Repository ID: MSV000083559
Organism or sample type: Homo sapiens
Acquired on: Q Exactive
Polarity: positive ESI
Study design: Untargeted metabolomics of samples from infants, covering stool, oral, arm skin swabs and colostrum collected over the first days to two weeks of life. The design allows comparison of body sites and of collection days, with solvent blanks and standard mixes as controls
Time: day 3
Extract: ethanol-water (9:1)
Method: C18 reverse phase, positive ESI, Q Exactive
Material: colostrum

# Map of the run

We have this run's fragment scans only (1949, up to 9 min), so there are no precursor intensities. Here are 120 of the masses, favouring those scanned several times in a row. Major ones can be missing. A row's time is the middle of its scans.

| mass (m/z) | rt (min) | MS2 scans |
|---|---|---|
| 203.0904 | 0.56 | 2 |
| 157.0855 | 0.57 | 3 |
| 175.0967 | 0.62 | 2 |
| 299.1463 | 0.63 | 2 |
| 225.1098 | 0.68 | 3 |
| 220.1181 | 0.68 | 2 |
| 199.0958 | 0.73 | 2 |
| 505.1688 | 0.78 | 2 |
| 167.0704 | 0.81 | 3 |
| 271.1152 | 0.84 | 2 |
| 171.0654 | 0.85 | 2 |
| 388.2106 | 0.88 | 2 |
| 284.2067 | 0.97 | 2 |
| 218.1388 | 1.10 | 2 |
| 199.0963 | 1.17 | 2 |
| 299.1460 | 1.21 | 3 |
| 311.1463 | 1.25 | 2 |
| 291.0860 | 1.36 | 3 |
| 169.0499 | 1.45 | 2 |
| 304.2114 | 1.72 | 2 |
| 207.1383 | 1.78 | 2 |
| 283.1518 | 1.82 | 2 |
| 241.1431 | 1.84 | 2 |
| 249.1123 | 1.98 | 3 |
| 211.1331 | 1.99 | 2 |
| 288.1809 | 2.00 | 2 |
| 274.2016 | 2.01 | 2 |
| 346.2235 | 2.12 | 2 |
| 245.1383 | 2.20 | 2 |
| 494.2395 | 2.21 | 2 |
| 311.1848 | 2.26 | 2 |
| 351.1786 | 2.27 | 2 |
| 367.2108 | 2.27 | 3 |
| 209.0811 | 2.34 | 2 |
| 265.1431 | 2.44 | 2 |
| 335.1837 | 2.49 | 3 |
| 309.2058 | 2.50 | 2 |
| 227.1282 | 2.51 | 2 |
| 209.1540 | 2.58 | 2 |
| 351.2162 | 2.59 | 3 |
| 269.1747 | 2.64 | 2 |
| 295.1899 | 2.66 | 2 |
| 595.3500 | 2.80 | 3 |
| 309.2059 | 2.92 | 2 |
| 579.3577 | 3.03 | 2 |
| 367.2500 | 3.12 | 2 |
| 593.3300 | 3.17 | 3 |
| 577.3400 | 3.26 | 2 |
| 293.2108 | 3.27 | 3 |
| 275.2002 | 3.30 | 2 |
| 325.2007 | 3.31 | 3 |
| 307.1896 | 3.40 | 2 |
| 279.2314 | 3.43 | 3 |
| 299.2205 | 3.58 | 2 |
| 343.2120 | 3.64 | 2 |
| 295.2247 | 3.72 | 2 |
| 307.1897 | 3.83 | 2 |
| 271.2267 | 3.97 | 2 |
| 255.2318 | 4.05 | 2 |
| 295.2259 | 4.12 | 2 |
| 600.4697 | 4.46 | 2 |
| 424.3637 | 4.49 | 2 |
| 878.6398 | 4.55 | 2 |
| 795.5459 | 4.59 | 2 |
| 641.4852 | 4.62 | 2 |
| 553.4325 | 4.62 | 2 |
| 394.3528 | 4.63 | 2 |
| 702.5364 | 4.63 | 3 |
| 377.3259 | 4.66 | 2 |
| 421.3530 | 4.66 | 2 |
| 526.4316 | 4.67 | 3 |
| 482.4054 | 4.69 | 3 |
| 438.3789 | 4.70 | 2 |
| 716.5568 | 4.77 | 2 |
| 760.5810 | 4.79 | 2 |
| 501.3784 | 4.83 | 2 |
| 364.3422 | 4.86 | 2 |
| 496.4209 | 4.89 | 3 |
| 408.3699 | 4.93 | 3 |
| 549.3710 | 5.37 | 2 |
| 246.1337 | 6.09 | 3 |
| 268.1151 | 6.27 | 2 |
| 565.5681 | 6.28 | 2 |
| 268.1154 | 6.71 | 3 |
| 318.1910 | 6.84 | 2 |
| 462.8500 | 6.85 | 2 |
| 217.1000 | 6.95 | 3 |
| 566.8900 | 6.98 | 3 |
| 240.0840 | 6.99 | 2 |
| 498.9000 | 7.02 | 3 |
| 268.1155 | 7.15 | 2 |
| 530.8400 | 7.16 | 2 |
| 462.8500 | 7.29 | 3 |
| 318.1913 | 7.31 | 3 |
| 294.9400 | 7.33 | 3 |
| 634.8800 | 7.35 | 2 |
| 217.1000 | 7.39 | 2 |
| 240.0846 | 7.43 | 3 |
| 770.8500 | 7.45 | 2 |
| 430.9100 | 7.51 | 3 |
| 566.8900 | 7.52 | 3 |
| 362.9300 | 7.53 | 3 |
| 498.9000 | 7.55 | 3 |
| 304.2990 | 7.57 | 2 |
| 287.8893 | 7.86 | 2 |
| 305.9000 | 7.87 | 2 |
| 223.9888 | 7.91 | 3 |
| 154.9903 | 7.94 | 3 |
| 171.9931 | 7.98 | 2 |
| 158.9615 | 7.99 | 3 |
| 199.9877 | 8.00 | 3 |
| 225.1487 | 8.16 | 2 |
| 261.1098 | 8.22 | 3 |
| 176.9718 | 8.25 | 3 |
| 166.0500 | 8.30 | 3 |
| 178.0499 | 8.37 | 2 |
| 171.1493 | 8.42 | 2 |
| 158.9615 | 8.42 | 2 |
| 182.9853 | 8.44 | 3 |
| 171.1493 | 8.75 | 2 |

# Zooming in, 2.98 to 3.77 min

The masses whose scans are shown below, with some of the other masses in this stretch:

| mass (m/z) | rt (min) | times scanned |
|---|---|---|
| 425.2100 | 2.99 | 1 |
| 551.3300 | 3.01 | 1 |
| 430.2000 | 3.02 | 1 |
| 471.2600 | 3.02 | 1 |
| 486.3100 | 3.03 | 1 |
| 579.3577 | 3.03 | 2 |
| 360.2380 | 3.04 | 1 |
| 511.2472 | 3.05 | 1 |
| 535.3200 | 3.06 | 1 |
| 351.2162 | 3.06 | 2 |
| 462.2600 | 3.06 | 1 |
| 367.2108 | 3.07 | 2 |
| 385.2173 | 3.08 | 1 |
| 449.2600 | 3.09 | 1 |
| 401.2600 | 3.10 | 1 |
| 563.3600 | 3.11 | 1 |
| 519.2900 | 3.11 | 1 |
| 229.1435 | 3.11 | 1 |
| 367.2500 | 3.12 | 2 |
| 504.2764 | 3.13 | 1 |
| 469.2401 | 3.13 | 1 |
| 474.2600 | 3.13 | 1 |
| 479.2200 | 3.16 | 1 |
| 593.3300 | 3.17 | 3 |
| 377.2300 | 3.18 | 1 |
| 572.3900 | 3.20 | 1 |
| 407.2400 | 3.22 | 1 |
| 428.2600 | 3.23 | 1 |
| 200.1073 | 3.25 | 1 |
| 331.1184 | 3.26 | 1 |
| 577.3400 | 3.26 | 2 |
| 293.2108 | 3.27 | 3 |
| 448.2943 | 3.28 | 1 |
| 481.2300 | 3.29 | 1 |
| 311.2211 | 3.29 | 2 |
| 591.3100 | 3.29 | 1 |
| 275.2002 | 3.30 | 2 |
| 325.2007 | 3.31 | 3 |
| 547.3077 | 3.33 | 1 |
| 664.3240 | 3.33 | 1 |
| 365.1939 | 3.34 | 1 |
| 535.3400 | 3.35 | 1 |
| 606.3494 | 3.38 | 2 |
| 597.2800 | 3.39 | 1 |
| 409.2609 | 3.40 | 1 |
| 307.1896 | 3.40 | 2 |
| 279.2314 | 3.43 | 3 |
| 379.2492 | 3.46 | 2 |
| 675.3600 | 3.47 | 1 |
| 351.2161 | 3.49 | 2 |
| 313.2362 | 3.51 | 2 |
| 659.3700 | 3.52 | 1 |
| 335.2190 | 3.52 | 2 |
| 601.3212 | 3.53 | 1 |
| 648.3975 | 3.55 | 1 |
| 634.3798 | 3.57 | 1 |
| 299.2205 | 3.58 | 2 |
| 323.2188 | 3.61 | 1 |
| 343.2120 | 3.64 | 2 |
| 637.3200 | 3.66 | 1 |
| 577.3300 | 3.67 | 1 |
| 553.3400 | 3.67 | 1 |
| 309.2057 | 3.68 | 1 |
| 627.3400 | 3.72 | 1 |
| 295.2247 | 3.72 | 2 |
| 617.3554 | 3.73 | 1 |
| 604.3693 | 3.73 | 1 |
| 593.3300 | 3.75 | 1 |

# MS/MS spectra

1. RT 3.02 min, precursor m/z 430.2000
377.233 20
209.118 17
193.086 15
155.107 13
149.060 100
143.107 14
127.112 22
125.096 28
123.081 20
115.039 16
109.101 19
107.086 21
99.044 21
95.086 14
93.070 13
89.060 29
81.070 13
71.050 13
By mass alone: 115.039 C5H7O3+, 109.101 C8H13+, 107.086 C8H11+, 95.086 C7H11+, 93.070 C7H9+, 89.060 C4H9O2+, 81.070 C6H9+. Candidate ion formulas, none certain: C27H28NO4+, score 0.25. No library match.

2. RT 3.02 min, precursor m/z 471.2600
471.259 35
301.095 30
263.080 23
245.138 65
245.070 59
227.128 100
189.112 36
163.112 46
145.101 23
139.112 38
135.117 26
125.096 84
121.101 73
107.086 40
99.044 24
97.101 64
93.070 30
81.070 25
Ion C24H39O9+, likely [M+H]+ of C24H38O9; structure open. Estimated probability 0.75.
Annotated peaks:
  471.259: precursor
  245.138: C12H21O5+
  227.128: C12H19O4+
  189.112: C9H17O4+
  163.112: C11H15O+
  145.101: C11H13+
  139.112: C9H15O+
  135.117: C10H15+
  107.086: C8H11+
  99.044: C5H7O2+
  97.101: C7H13+
  93.070: C7H9+
  81.070: C6H9+

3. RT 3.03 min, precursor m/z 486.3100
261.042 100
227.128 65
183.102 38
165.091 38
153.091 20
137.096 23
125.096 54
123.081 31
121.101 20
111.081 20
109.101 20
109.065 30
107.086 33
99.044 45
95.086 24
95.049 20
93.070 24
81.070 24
By mass alone: 109.101 C8H13+, 107.086 C8H11+, 95.086 C7H11+, 93.070 C7H9+, 81.070 C6H9+. No formula scored well. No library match.

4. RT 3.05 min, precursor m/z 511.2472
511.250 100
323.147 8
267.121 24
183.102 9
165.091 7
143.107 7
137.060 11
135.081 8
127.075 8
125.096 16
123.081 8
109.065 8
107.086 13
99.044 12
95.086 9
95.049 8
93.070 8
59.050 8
Ion formula probably C24H40NaO10+. Estimated probability 0.78.
Annotated peaks:
  511.250: precursor
  323.147: C15H24NaO6+ loss of C9H16O4
  267.121: C12H20NaO5+
  183.102: C10H15O3+
  165.091: C10H13O2+
  143.107: C8H15O2+
  137.060: C8H9O2+
  127.075: C7H11O2+
  109.065: C7H9O+
  107.086: C8H11+
  99.044: C5H7O2+
  95.086: C7H11+
  95.049: C6H7O+
  93.070: C7H9+
  59.050: C3H7O+

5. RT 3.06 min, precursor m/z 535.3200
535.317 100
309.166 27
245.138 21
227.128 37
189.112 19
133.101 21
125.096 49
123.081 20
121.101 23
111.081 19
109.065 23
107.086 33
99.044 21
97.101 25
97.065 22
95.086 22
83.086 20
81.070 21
Ion formula probably C29H47N2O5S+. This ion alone may not settle the call. Estimated probability 0.59.
Annotated peaks:
  535.317: precursor
  227.128: C12H19O4+
  189.112: C9H17O4+
  111.081: C7H11O+
  109.065: C7H9O+
  107.086: C8H11+
  99.044: C5H7O2+
  97.101: C7H13+
  97.065: C6H9O+
  95.086: C7H11+
  83.086: C6H11+
  81.070: C6H9+

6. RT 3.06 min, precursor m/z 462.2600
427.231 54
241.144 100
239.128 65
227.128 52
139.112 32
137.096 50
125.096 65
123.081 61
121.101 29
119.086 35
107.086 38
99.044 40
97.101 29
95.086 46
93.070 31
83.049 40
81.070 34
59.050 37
Ion formula probably C22H37N3NaO6+. The call may need more than this one scan. Estimated probability 0.68.
Annotated peaks:
  241.144: C13H21O4+
  239.128: C13H19O4+
  227.128: C12H19O4+
  139.112: C9H15O+
  137.096: C9H13O+
  119.086: C9H11+
  107.086: C8H11+
  99.044: C5H7O2+
  97.101: C7H13+
  95.086: C7H11+
  93.070: C7H9+
  83.049: C5H7O+
  81.070: C6H9+
  59.050: C3H7O+

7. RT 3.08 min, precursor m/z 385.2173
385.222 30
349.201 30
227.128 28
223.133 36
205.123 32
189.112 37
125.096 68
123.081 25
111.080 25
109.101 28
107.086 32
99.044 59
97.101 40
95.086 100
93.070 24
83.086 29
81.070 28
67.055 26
By mass alone: 109.101 C8H13+, 107.086 C8H11+, 97.101 C7H13+, 95.086 C7H11+, 93.070 C7H9+, 83.086 C6H11+, 81.070 C6H9+, 67.055 C5H7+. No formula scored well. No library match.

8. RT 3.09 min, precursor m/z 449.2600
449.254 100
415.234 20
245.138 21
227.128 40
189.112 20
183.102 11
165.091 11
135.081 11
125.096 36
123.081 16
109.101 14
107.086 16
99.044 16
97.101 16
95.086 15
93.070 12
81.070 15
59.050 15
By mass alone: 109.101 C8H13+, 107.086 C8H11+, 97.101 C7H13+, 95.086 C7H11+, 93.070 C7H9+, 81.070 C6H9+, 59.050 C3H7O+. No formula scored well. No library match.

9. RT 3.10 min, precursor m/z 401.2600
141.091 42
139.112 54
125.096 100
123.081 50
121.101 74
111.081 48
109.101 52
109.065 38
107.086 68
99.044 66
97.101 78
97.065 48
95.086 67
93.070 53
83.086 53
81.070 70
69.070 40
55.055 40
By mass alone: 109.101 C8H13+, 107.086 C8H11+, 97.101 C7H13+, 95.086 C7H11+, 93.070 C7H9+, 83.086 C6H11+, 81.070 C6H9+, 69.070 C5H9+, 55.055 C4H7+. No formula scored well. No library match.

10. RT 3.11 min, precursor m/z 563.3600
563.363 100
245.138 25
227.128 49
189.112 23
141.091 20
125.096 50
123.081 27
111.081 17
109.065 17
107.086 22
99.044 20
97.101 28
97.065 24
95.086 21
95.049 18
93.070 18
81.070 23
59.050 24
By mass alone: 107.086 C8H11+, 97.101 C7H13+, 95.086 C7H11+, 93.070 C7H9+, 81.070 C6H9+, 59.050 C3H7O+. Candidate ion formulas, none certain: C32H51O8+, score 0.26. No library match.

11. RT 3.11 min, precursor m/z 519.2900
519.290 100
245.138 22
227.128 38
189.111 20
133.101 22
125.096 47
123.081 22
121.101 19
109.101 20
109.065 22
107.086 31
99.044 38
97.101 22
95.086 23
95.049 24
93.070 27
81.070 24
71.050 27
By mass alone: 109.101 C8H13+, 107.086 C8H11+, 97.101 C7H13+, 95.086 C7H11+, 93.070 C7H9+, 81.070 C6H9+. No formula scored well. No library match.

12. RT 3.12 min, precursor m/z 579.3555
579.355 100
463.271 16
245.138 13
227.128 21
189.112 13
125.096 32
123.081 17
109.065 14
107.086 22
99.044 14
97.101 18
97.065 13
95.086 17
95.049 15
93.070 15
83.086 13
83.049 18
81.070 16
By mass alone: 107.086 C8H11+, 97.101 C7H13+, 95.086 C7H11+, 93.070 C7H9+, 83.086 C6H11+, 81.070 C6H9+. Candidate ion formulas, none certain: C32H51O9+, score 0.17. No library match.

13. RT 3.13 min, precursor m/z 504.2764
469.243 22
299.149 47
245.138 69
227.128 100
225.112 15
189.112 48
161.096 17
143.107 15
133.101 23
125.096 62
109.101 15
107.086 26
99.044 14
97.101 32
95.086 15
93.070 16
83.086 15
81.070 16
By mass alone: 109.101 C8H13+, 107.086 C8H11+, 97.101 C7H13+, 95.086 C7H11+, 93.070 C7H9+, 83.086 C6H11+, 81.070 C6H9+. Candidate ion formulas, none certain: C28H42NO5S+, score 0.34. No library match.

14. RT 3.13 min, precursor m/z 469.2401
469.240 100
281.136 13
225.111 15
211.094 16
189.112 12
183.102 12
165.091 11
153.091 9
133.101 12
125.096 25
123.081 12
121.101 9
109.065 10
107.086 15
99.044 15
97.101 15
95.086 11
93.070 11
Ion formula probably C22H38NaO9+.
Annotated peaks:
  469.240: precursor
  281.136: C13H22NaO5+ loss of C9H16O4
  225.111: C10H18NaO4+
  211.094: C9H16NaO4+
  189.112: C9H17O4+
  183.102: C10H15O3+
  165.091: C10H13O2+
  153.091: C9H13O2+
  109.065: C7H9O+
  107.086: C8H11+
  99.044: C5H7O2+
  97.101: C7H13+
  95.086: C7H11+
  93.070: C7H9+

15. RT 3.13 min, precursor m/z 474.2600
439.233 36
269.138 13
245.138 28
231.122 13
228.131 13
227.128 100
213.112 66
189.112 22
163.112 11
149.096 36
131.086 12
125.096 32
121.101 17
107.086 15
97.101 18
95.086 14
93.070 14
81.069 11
By mass alone: 131.086 C10H11+, 107.086 C8H11+, 97.101 C7H13+, 95.086 C7H11+, 93.070 C7H9+. No formula scored well. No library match.

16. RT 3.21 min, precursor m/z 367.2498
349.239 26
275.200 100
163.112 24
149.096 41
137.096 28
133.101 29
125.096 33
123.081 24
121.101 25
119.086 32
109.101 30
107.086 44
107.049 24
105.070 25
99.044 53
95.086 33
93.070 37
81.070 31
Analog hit: FA 18:2;O3 | [M+H-H2O]+ | delta +56.0262 | +C3H4O. Ion formula C21H35O5+. The link is tentative.
Annotated peaks:
  349.239: C21H33O4+ loss of H2O
  275.200: C18H27O2+ loss of C3H8O3
  163.112: C11H15O+
  137.096: C9H13O+
  119.086: C9H11+
  109.101: C8H13+
  107.086: C8H11+
  105.070: C8H9+
  95.086: C7H11+
  93.070: C7H9+
  81.070: C6H9+

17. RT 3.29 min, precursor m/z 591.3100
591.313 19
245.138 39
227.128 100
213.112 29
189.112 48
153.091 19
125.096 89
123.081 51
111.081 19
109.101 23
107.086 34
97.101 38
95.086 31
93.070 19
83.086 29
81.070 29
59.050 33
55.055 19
By mass alone: 109.101 C8H13+, 107.086 C8H11+, 97.101 C7H13+, 95.086 C7H11+, 93.070 C7H9+, 83.086 C6H11+, 81.070 C6H9+, 59.050 C3H7O+, 55.055 C4H7+. Candidate ion formulas, none certain: C39H43O5+, score 0.13. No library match.

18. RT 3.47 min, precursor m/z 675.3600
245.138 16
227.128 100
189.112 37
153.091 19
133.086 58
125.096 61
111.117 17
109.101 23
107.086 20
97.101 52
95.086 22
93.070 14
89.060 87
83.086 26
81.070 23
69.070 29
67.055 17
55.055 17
Composition C33H55O14+; not identified further. Estimated probability 0.94.
Annotated peaks:
  245.138: C12H21O5+
  227.128: C12H19O4+
  189.112: C9H17O4+
  153.091: C9H13O2+
  111.117: C8H15+
  109.101: C8H13+
  107.086: C8H11+
  97.101: C7H13+
  95.086: C7H11+
  93.070: C7H9+
  89.060: C4H9O2+
  83.086: C6H11+
  81.070: C6H9+
  69.070: C5H9+
  67.055: C5H7+
  55.055: C4H7+

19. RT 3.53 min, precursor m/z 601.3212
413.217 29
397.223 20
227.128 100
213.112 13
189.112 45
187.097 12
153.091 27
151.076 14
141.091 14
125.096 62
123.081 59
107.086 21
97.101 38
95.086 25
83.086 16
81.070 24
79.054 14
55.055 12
Ion C30H49O12+, likely [M+H]+ of C30H48O12; structure open. Estimated probability 0.92.
Annotated peaks:
  413.217: C21H33O8+ loss of C9H16O4
  397.223: C21H33O7+
  227.128: C12H19O4+
  213.112: C11H17O4+
  189.112: C9H17O4+
  187.097: C9H15O4+
  153.091: C9H13O2+
  151.076: C9H11O2+
  141.091: C8H13O2+
  107.086: C8H11+
  97.101: C7H13+
  95.086: C7H11+
  83.086: C6H11+
  81.070: C6H9+
  79.054: C6H7+
  55.055: C4H7+

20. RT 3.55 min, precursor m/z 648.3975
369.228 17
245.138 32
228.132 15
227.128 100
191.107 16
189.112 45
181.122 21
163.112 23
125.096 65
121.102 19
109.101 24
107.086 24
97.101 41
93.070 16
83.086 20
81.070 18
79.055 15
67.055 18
Ion C32H58NO12+, likely [M+NH4]+ of C32H54O12; structure open. Estimated probability 0.91.
Annotated peaks:
  369.228: C20H33O6+
  245.138: C12H21O5+
  227.128: C12H19O4+
  191.107: C12H15O2+
  189.112: C9H17O4+
  181.122: C11H17O2+
  163.112: C11H15O+
  109.101: C8H13+
  107.086: C8H11+
  97.101: C7H13+
  93.070: C7H9+
  83.086: C6H11+
  81.070: C6H9+
  79.055: C6H7+
  67.055: C5H7+

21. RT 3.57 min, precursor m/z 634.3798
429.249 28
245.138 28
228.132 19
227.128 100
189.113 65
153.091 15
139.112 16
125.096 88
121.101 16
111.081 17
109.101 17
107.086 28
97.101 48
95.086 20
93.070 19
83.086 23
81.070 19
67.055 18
Ion C31H56NO12+, likely [M+NH4]+ of C31H52O12; structure open. Estimated probability 0.95.
Annotated peaks:
  429.249: C22H37O8+
  245.138: C12H21O5+
  227.128: C12H19O4+
  189.113: C9H17O4+
  153.091: C9H13O2+
  139.112: C9H15O+
  111.081: C7H11O+
  109.101: C8H13+
  107.086: C8H11+
  97.101: C7H13+
  95.086: C7H11+
  93.070: C7H9+
  83.086: C6H11+
  81.070: C6H9+
  67.055: C5H7+

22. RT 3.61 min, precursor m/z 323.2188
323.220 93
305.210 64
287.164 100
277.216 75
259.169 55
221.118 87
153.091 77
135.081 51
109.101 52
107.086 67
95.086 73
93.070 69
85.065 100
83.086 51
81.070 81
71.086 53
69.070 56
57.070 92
Ion formula probably C19H31O4+. Estimated probability 0.56.
Annotated peaks:
  323.220: precursor
  305.210: C19H29O3+ loss of H2O
  277.216: C18H29O2+ loss of CH2O2
  259.169: C17H23O2+
  221.118: C13H17O3+ loss of C6H14O
  153.091: C9H13O2+ loss of C10H18O2
  109.101: C8H13+
  107.086: C8H11+
  95.086: C7H11+
  93.070: C7H9+
  85.065: C5H9O+
  83.086: C6H11+
  81.070: C6H9+
  71.086: C5H11+
  69.070: C5H9+
  57.070: C4H9+

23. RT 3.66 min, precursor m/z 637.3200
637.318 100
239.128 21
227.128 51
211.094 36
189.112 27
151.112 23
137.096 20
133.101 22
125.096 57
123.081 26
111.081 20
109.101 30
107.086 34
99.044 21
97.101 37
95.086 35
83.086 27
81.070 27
By mass alone: 109.101 C8H13+, 107.086 C8H11+, 97.101 C7H13+, 95.086 C7H11+, 83.086 C6H11+, 81.070 C6H9+. No formula scored well. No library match.

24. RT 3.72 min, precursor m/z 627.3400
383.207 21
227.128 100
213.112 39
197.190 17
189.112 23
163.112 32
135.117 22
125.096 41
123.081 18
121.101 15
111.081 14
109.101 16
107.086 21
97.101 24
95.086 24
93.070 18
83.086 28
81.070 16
By mass alone: 135.117 C10H15+, 109.101 C8H13+, 107.086 C8H11+, 97.101 C7H13+, 95.086 C7H11+, 93.070 C7H9+, 83.086 C6H11+, 81.070 C6H9+. Candidate ion formulas, none certain: C32H51O12+, score 0.12. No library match.

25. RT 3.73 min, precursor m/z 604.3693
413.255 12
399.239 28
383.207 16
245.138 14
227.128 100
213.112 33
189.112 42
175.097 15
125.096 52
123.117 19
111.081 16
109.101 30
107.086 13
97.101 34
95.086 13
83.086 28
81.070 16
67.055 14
Ion C30H54NO11+, likely [M+NH4]+ of C30H50O11; structure open. Estimated probability 0.99. Class: Glycerolipids.
Annotated peaks:
  413.255: C22H37O7+ loss of C8H17NO4
  399.239: C21H35O7+
  383.207: C20H31O7+
  245.138: C12H21O5+
  227.128: C12H19O4+
  213.112: C11H17O4+
  189.112: C9H17O4+
  175.097: C8H15O4+
  123.117: C9H15+
  111.081: C7H11O+
  109.101: C8H13+
  107.086: C8H11+
  97.101: C7H13+
  95.086: C7H11+
  83.086: C6H11+
  81.070: C6H9+
  67.055: C5H7+

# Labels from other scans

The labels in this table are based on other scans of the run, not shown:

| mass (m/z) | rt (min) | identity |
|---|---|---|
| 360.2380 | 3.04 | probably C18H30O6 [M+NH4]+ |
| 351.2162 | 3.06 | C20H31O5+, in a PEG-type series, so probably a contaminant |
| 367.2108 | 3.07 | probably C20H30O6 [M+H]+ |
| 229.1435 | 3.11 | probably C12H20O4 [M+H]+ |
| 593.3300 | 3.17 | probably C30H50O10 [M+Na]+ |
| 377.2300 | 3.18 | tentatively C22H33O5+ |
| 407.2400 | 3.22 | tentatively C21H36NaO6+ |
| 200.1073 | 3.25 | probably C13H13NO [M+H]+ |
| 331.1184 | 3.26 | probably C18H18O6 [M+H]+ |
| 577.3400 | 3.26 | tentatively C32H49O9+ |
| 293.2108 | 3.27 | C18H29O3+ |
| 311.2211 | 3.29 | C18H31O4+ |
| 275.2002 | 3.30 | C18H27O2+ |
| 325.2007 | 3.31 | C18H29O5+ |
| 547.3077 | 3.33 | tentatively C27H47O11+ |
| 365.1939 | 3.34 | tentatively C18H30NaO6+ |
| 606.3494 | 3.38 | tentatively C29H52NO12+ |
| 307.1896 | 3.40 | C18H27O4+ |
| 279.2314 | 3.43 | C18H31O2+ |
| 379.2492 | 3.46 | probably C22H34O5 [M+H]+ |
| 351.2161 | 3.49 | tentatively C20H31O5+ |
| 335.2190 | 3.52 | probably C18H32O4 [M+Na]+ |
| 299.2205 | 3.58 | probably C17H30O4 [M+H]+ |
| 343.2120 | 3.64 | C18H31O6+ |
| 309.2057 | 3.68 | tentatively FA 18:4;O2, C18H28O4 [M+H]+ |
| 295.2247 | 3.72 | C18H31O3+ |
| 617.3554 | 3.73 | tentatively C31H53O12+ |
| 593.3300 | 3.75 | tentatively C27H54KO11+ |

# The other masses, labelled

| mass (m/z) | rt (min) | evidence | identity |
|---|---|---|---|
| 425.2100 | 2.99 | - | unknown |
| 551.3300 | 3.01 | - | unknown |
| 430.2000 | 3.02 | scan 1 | unknown |
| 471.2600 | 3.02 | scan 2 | probably C24H38O9 [M+H]+ |
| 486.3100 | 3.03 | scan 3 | unknown |
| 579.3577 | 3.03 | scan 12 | unknown |
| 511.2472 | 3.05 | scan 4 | tentatively C24H40NaO10+ |
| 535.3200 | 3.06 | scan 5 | tentatively C29H47N2O5S+ |
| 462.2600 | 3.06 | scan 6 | tentatively C22H37N3NaO6+ |
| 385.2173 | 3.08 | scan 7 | unknown |
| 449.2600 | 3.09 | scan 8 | unknown |
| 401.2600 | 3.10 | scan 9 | unknown |
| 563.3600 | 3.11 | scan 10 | unknown |
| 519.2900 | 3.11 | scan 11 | unknown |
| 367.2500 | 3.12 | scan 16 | C21H35O5+ |
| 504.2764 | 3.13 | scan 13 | unknown |
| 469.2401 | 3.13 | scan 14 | tentatively C22H38NaO9+ |
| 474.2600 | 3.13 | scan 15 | unknown |
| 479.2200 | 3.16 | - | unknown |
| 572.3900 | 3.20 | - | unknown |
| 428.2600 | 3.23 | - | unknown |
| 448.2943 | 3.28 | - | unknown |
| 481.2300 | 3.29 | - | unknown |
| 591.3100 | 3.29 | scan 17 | unknown |
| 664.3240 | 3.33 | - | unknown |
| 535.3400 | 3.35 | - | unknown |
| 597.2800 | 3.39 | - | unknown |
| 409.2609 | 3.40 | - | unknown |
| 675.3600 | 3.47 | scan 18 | C33H55O14+ |
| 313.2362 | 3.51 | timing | probably [M+H]+ of the molecule that gives 335.2190 (C18H32O4) |
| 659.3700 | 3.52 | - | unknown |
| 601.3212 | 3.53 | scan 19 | probably C30H48O12 [M+H]+ |
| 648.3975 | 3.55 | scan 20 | probably C32H54O12 [M+NH4]+ |
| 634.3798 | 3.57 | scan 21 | probably C31H52O12 [M+NH4]+ |
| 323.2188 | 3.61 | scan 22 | tentatively C19H31O4+ |
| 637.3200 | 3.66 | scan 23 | unknown |
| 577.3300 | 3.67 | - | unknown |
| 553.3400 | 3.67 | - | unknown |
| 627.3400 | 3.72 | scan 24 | unknown |
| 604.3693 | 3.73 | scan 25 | probably C30H50O11 [M+NH4]+ |

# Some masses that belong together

- At 3.52 min, 2 masses probably come from one molecule, C18H32O4: 335.2190 [M+Na]+ and 313.2362 [M+H]+.